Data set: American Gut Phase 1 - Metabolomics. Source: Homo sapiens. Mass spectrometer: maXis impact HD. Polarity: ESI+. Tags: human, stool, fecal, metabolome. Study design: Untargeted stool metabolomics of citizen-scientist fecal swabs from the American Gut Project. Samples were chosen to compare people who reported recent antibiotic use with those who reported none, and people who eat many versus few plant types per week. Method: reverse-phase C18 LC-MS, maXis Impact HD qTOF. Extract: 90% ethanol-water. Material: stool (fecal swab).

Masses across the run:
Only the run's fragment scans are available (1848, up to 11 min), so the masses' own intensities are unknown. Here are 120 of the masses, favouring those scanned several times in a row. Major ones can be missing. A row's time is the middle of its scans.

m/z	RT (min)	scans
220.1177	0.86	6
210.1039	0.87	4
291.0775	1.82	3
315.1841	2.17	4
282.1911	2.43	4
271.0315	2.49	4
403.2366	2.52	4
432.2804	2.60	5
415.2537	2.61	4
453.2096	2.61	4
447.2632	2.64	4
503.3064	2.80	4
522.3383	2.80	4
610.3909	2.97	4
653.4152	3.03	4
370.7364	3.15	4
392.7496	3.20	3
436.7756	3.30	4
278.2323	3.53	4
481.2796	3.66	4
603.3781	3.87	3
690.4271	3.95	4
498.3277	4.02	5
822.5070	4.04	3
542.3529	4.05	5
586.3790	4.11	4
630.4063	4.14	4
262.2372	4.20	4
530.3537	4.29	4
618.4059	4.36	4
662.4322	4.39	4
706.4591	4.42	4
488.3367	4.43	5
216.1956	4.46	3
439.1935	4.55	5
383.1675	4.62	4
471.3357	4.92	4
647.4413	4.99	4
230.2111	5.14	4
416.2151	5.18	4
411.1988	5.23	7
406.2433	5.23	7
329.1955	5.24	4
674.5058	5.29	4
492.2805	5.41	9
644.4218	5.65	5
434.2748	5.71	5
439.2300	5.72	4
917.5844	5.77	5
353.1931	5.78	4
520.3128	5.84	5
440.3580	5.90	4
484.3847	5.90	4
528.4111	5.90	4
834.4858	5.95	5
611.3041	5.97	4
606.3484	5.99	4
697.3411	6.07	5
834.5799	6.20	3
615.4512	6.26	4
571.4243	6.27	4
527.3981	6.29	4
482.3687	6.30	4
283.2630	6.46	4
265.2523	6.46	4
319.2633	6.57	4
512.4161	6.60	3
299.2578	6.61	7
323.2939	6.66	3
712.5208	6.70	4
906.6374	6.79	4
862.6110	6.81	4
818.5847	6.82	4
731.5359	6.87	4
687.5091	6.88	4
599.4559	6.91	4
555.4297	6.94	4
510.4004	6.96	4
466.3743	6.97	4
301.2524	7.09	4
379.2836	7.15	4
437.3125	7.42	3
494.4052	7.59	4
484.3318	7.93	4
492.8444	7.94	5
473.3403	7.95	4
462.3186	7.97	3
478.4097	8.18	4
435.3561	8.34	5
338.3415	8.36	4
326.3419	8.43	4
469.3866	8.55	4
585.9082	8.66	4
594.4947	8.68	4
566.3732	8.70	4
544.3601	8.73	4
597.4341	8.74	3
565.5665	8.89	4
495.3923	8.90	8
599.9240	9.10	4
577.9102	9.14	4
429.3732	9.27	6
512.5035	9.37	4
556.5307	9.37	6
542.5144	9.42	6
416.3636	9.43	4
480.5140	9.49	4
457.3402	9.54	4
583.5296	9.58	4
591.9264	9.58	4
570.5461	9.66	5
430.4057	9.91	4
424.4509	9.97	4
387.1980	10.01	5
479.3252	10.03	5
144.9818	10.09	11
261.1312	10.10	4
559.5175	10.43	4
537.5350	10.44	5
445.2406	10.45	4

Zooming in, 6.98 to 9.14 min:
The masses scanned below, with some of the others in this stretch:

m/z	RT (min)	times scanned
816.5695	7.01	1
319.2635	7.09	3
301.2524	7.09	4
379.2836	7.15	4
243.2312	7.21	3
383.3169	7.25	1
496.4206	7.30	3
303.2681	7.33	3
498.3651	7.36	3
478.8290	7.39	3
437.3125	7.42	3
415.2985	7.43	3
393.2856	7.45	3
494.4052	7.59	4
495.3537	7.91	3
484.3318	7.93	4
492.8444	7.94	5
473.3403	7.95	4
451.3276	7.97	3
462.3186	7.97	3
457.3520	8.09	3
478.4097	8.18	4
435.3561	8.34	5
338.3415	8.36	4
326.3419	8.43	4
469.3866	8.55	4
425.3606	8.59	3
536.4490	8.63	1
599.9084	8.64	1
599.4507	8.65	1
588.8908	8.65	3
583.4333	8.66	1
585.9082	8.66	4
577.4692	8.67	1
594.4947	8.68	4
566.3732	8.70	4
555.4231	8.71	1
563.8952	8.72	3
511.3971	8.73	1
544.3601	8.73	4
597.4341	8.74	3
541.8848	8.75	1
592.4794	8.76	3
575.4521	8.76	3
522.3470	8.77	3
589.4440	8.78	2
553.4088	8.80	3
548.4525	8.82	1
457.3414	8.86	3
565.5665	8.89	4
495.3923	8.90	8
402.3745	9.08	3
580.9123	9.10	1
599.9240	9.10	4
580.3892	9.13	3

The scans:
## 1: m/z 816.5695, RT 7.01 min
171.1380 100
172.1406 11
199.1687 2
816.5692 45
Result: Ion C40H82NO15+, likely [M+NH4]+ of C40H78O15; structure open.
Structure candidates for C40H78O15 [M+NH4]+, most likely first: CCCCCCCC(=O)OCCOCCOCCOCCOCCOCCOCCOCCOCCOCCOCCOCCOC(=O)CCCCCCC: 0.43; CCCCCCCCCC(=O)OCCOCCOCCOCCOCCOCCOCCOCCOCCOCCOCCOCCOC(=O)CCCCC: 0.12; CCCCC(CC)C(=O)OCCOCCOCCOCCOCCOCCOCCOCCOCCOCCOCCOCCOC(=O)C(CC)CCCC: 0.11; CCCCCCCC(=O)OCCOCCOCCOCCOCCOCCOCCOCCOCCOCCOCCOCCOC(=O)C(CC)CCCC: 0.09; none of these: 0.25
Peak formulas, by exact mass: m/z 171.1380 C10H19O2+; m/z 816.5692 precursor

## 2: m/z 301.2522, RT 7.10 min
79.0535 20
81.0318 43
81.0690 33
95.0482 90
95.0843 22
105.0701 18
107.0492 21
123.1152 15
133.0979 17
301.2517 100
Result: The ion is C21H33O+.
Structure candidates, most likely first: 2-[(1E,8Z,11Z)-heptadeca-1,8,11-trienyl]furan, CCCCCC=CCC=CCCCCCC=Cc1ccco1 as [M+H]+: 0.44; 1,4-Epoxy-16-hydroxyheneicos-1,3,12,14-tetraene, CCCCCC(O)C=CC=CCCCCCCCc1ccco1 as [M+H-H2O]+: 0.09; none of these: 0.47
Peak formulas, by exact mass: m/z 79.0535 C6H7+; m/z 81.0690 C6H9+; m/z 95.0482 C6H7O+; m/z 105.0701 C8H9+; m/z 107.0492 C7H7O+; m/z 301.2517 precursor

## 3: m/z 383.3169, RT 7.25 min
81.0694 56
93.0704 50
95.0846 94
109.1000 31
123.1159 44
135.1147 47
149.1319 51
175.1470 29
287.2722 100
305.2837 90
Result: Ion C23H43O4+, likely [M+H]+ of C23H42O4; structure open.
Structure candidates for C23H42O4 [M+H]+, most likely first: 2,4-dihydroxyhenicosa-12,15-dienyl acetate, CCCCCC=CCC=CCCCCCCCC(O)CC(O)COC(C)=O: 0.37; none of these: 0.63
Peak formulas, by exact mass: m/z 81.0694 C6H9+; m/z 93.0704 C7H9+; m/z 95.0846 C7H11+; m/z 109.1000 C8H13+; m/z 123.1159 C9H15+; m/z 149.1319 C11H17+; m/z 175.1470 C13H19+; m/z 287.2722 C21H35+; m/z 305.2837 C21H37O+ (loss of C2H6O3)

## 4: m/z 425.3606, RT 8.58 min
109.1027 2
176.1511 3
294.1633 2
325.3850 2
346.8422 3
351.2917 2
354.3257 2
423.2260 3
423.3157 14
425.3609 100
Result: Tentative composition C26H49O4+. This scan alone may not settle the call.

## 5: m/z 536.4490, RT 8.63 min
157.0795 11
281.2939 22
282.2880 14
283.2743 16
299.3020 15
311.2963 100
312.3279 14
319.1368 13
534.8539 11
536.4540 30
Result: Tentative composition C29H62NO7+. This scan alone may not settle the call. Some main peaks are unassigned, so the spectrum may be mixed.

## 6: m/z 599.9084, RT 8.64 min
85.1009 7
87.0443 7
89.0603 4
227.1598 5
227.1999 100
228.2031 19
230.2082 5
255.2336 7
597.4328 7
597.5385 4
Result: Fragments with one fitting formula: 87.0443 C4H7O2+, 85.1009 C6H13+.

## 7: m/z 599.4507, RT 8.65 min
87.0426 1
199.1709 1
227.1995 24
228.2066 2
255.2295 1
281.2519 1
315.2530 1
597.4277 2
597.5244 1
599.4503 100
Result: Tentative composition C32H64NaO8+. This ion alone may not settle the call.
Peak formulas, by exact mass: m/z 227.1995 C14H27O2+; m/z 315.2530 C18H35O4+; m/z 599.4503 precursor

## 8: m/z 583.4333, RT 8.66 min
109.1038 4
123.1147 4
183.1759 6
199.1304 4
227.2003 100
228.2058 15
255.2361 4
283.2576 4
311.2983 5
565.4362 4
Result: [M+K]+ of C32H64O6; probably 2-[2-[2-(2-dodecoxyethoxy)ethoxy]ethoxy]ethyl dodecanoate, CCCCCCCCCCCCOCCOCCOCCOCCOC(=O)CCCCCCCCCCC or a near isomer.
Peak formulas, by exact mass: m/z 227.2003 C14H27O2+

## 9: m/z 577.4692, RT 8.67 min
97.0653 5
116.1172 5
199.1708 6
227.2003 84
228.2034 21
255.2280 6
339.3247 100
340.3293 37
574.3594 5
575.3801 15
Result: Tentative composition C32H65O8+. This scan alone may not settle the call.
Peak formulas, by exact mass: m/z 97.0653 C6H9O+; m/z 227.2003 C14H27O2+; m/z 339.3247 C22H43O2+

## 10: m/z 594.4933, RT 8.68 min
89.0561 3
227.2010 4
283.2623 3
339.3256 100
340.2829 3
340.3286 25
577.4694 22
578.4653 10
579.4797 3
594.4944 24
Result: Ion C32H68NO8+, likely [M+NH4]+ of C32H64O8; structure open. Some main peaks are unassigned, so the spectrum may be mixed.

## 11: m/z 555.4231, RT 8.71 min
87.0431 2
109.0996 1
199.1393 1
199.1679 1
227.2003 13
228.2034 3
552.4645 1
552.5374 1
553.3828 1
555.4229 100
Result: Tentative composition C30H60NaO7+. This scan alone may not settle the call.
Peak formulas, by exact mass: m/z 87.0431 C4H7O2+; m/z 199.1679 C12H23O2+; m/z 227.2003 C14H27O2+; m/z 555.4229 precursor

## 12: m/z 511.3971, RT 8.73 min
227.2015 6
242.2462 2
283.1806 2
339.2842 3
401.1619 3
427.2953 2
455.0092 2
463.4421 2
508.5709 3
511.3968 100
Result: Tentative composition C28H56NaO6+. This scan alone may not settle the call.

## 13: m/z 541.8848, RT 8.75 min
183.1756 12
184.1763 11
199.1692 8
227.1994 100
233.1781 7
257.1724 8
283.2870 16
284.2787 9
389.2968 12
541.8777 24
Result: No confident match or formula.

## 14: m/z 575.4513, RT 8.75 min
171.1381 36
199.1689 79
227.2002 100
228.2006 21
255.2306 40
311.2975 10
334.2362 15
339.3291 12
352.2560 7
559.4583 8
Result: [M+H]+ of C32H62O8; a weak lead is CCCCCCCCCCCC(=O)OCCOCCOCCOCCOCCOC(=O)CCCCCCCCC or something close to it.
Peak formulas, by exact mass: m/z 171.1381 C10H19O2+; m/z 199.1689 C12H23O2+; m/z 227.2002 C14H27O2+; m/z 255.2306 C16H31O2+

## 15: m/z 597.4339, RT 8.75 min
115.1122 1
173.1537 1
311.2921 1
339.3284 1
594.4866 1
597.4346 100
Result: Elutes with scan 14, and the two masses fit one molecule, C32H62O8, as [M+H]+ there and [M+Na]+ here. So this ion is probably C32H62NaO8+.
Peak formulas, by exact mass: m/z 115.1122 C7H15O+; m/z 173.1537 C10H21O2+; m/z 311.2921 C20H39O2+; m/z 597.4346 precursor

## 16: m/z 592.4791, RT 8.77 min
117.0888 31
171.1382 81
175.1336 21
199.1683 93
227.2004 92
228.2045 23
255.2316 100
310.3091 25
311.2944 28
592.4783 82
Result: Comes out with scan 14, and together they fit one molecule, C32H62O8, as [M+H]+ there and [M+NH4]+ here. The ion is then C32H66NO8+.
Peak formulas, by exact mass: m/z 171.1382 C10H19O2+; m/z 175.1336 C9H19O3+; m/z 199.1683 C12H23O2+; m/z 227.2004 C14H27O2+; m/z 255.2316 C16H31O2+; m/z 310.3091 C20H40NO+; m/z 311.2944 C20H39O2+; m/z 592.4783 precursor

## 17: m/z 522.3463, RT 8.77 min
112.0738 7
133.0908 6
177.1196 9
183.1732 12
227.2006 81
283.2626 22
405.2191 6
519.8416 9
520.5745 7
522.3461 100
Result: No annotation.

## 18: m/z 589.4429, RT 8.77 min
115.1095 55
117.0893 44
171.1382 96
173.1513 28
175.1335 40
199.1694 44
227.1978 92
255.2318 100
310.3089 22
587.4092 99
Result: Tentative composition C36H61O6+. This scan alone may not settle the call. Some main peaks are unassigned, so the spectrum may be mixed.

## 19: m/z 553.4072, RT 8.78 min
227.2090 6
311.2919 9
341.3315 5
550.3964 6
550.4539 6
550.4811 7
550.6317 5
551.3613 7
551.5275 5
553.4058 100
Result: Tentative composition C30H58NaO7+. This scan alone may not settle the call.

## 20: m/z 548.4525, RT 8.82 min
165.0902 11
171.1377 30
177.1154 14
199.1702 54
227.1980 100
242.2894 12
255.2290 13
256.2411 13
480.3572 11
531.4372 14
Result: Tentative composition C30H62NO7+. This scan alone may not settle the call. Some main peaks are unassigned, so the spectrum may be mixed.

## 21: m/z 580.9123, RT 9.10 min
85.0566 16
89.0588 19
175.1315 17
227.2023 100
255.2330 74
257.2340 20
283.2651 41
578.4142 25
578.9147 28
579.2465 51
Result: Fragments with one fitting formula: 89.0588 C4H9O2+.

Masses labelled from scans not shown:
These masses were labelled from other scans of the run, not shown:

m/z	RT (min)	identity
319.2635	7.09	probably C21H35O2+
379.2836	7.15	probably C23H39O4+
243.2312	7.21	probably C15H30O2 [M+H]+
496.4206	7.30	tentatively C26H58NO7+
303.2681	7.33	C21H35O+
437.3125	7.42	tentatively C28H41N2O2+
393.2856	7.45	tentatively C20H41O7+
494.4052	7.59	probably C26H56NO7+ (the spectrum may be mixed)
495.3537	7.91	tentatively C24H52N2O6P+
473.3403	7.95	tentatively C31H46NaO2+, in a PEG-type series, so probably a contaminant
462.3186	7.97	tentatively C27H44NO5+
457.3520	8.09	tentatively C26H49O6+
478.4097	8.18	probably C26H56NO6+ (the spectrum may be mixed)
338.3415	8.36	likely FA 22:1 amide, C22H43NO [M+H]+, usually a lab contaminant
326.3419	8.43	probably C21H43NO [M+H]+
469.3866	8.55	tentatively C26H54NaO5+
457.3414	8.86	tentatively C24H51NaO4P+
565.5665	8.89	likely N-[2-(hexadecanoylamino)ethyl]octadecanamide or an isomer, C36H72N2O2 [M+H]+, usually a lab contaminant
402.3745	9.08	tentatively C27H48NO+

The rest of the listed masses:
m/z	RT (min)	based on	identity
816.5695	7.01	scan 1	probably C40H78O15 [M+NH4]+
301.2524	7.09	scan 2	C21H33O+
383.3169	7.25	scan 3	probably C23H42O4 [M+H]+
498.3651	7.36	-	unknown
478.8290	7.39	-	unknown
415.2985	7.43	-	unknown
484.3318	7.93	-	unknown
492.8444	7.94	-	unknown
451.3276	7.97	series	probably a PEG-type polymer or detergent, one of a series with steps of C2H4O
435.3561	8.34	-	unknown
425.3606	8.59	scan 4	tentatively C26H49O4+
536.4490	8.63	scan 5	tentatively C29H62NO7+ (the spectrum may be mixed)
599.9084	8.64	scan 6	unknown
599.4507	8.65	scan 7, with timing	probably [M+Na]+ of the molecule that gives 594.4947 (C32H64O8)
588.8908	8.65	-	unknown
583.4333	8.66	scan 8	likely 2-[2-[2-(2-dodecoxyethoxy)ethoxy]ethoxy]ethyl dodecanoate or an isomer, C32H64O6 [M+K]+, usually a lab contaminant
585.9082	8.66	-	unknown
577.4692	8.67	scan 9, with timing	probably [M+H]+ of the molecule that gives 594.4947 (C32H64O8)
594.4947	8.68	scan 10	probably C32H64O8 [M+NH4]+ (the spectrum may be mixed)
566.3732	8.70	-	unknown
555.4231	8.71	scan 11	tentatively C30H60NaO7+
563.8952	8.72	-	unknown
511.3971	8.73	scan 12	tentatively C28H56NaO6+
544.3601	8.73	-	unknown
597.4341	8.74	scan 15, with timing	probably [M+Na]+ of the molecule that gives 575.4521 (C32H62O8), usually a lab contaminant
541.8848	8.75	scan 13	unknown
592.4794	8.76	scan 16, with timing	probably [M+NH4]+ of the molecule that gives 575.4521 (C32H62O8), usually a lab contaminant
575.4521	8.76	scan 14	tentatively CCCCCCCCCCCC(=O)OCCOCCOCCOCCOCCOC(=O)CCCCCCCCC or an isomer, C32H62O8 [M+H]+, usually a lab contaminant
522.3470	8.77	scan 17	unknown
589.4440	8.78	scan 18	tentatively C36H61O6+ (the spectrum may be mixed)
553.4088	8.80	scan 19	tentatively C30H58NaO7+
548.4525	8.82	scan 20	tentatively C30H62NO7+ (the spectrum may be mixed)
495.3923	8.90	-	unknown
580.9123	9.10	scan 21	unknown
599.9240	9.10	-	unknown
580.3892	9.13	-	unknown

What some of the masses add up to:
- At 8.68 min, 3 masses probably come from one molecule, C32H64O8: 594.4947 [M+NH4]+, 577.4692 [M+H]+ and 599.4507 [M+Na]+.
- At 8.76 min, 3 masses probably come from one molecule, tentatively CCCCCCCCCCCC(=O)OCCOCCOCCOCCOCCOC(=O)CCCCCCCCC or an isomer (C32H62O8), usually a lab contaminant: 575.4521 [M+H]+, 597.4341 [M+Na]+ and 592.4794 [M+NH4]+.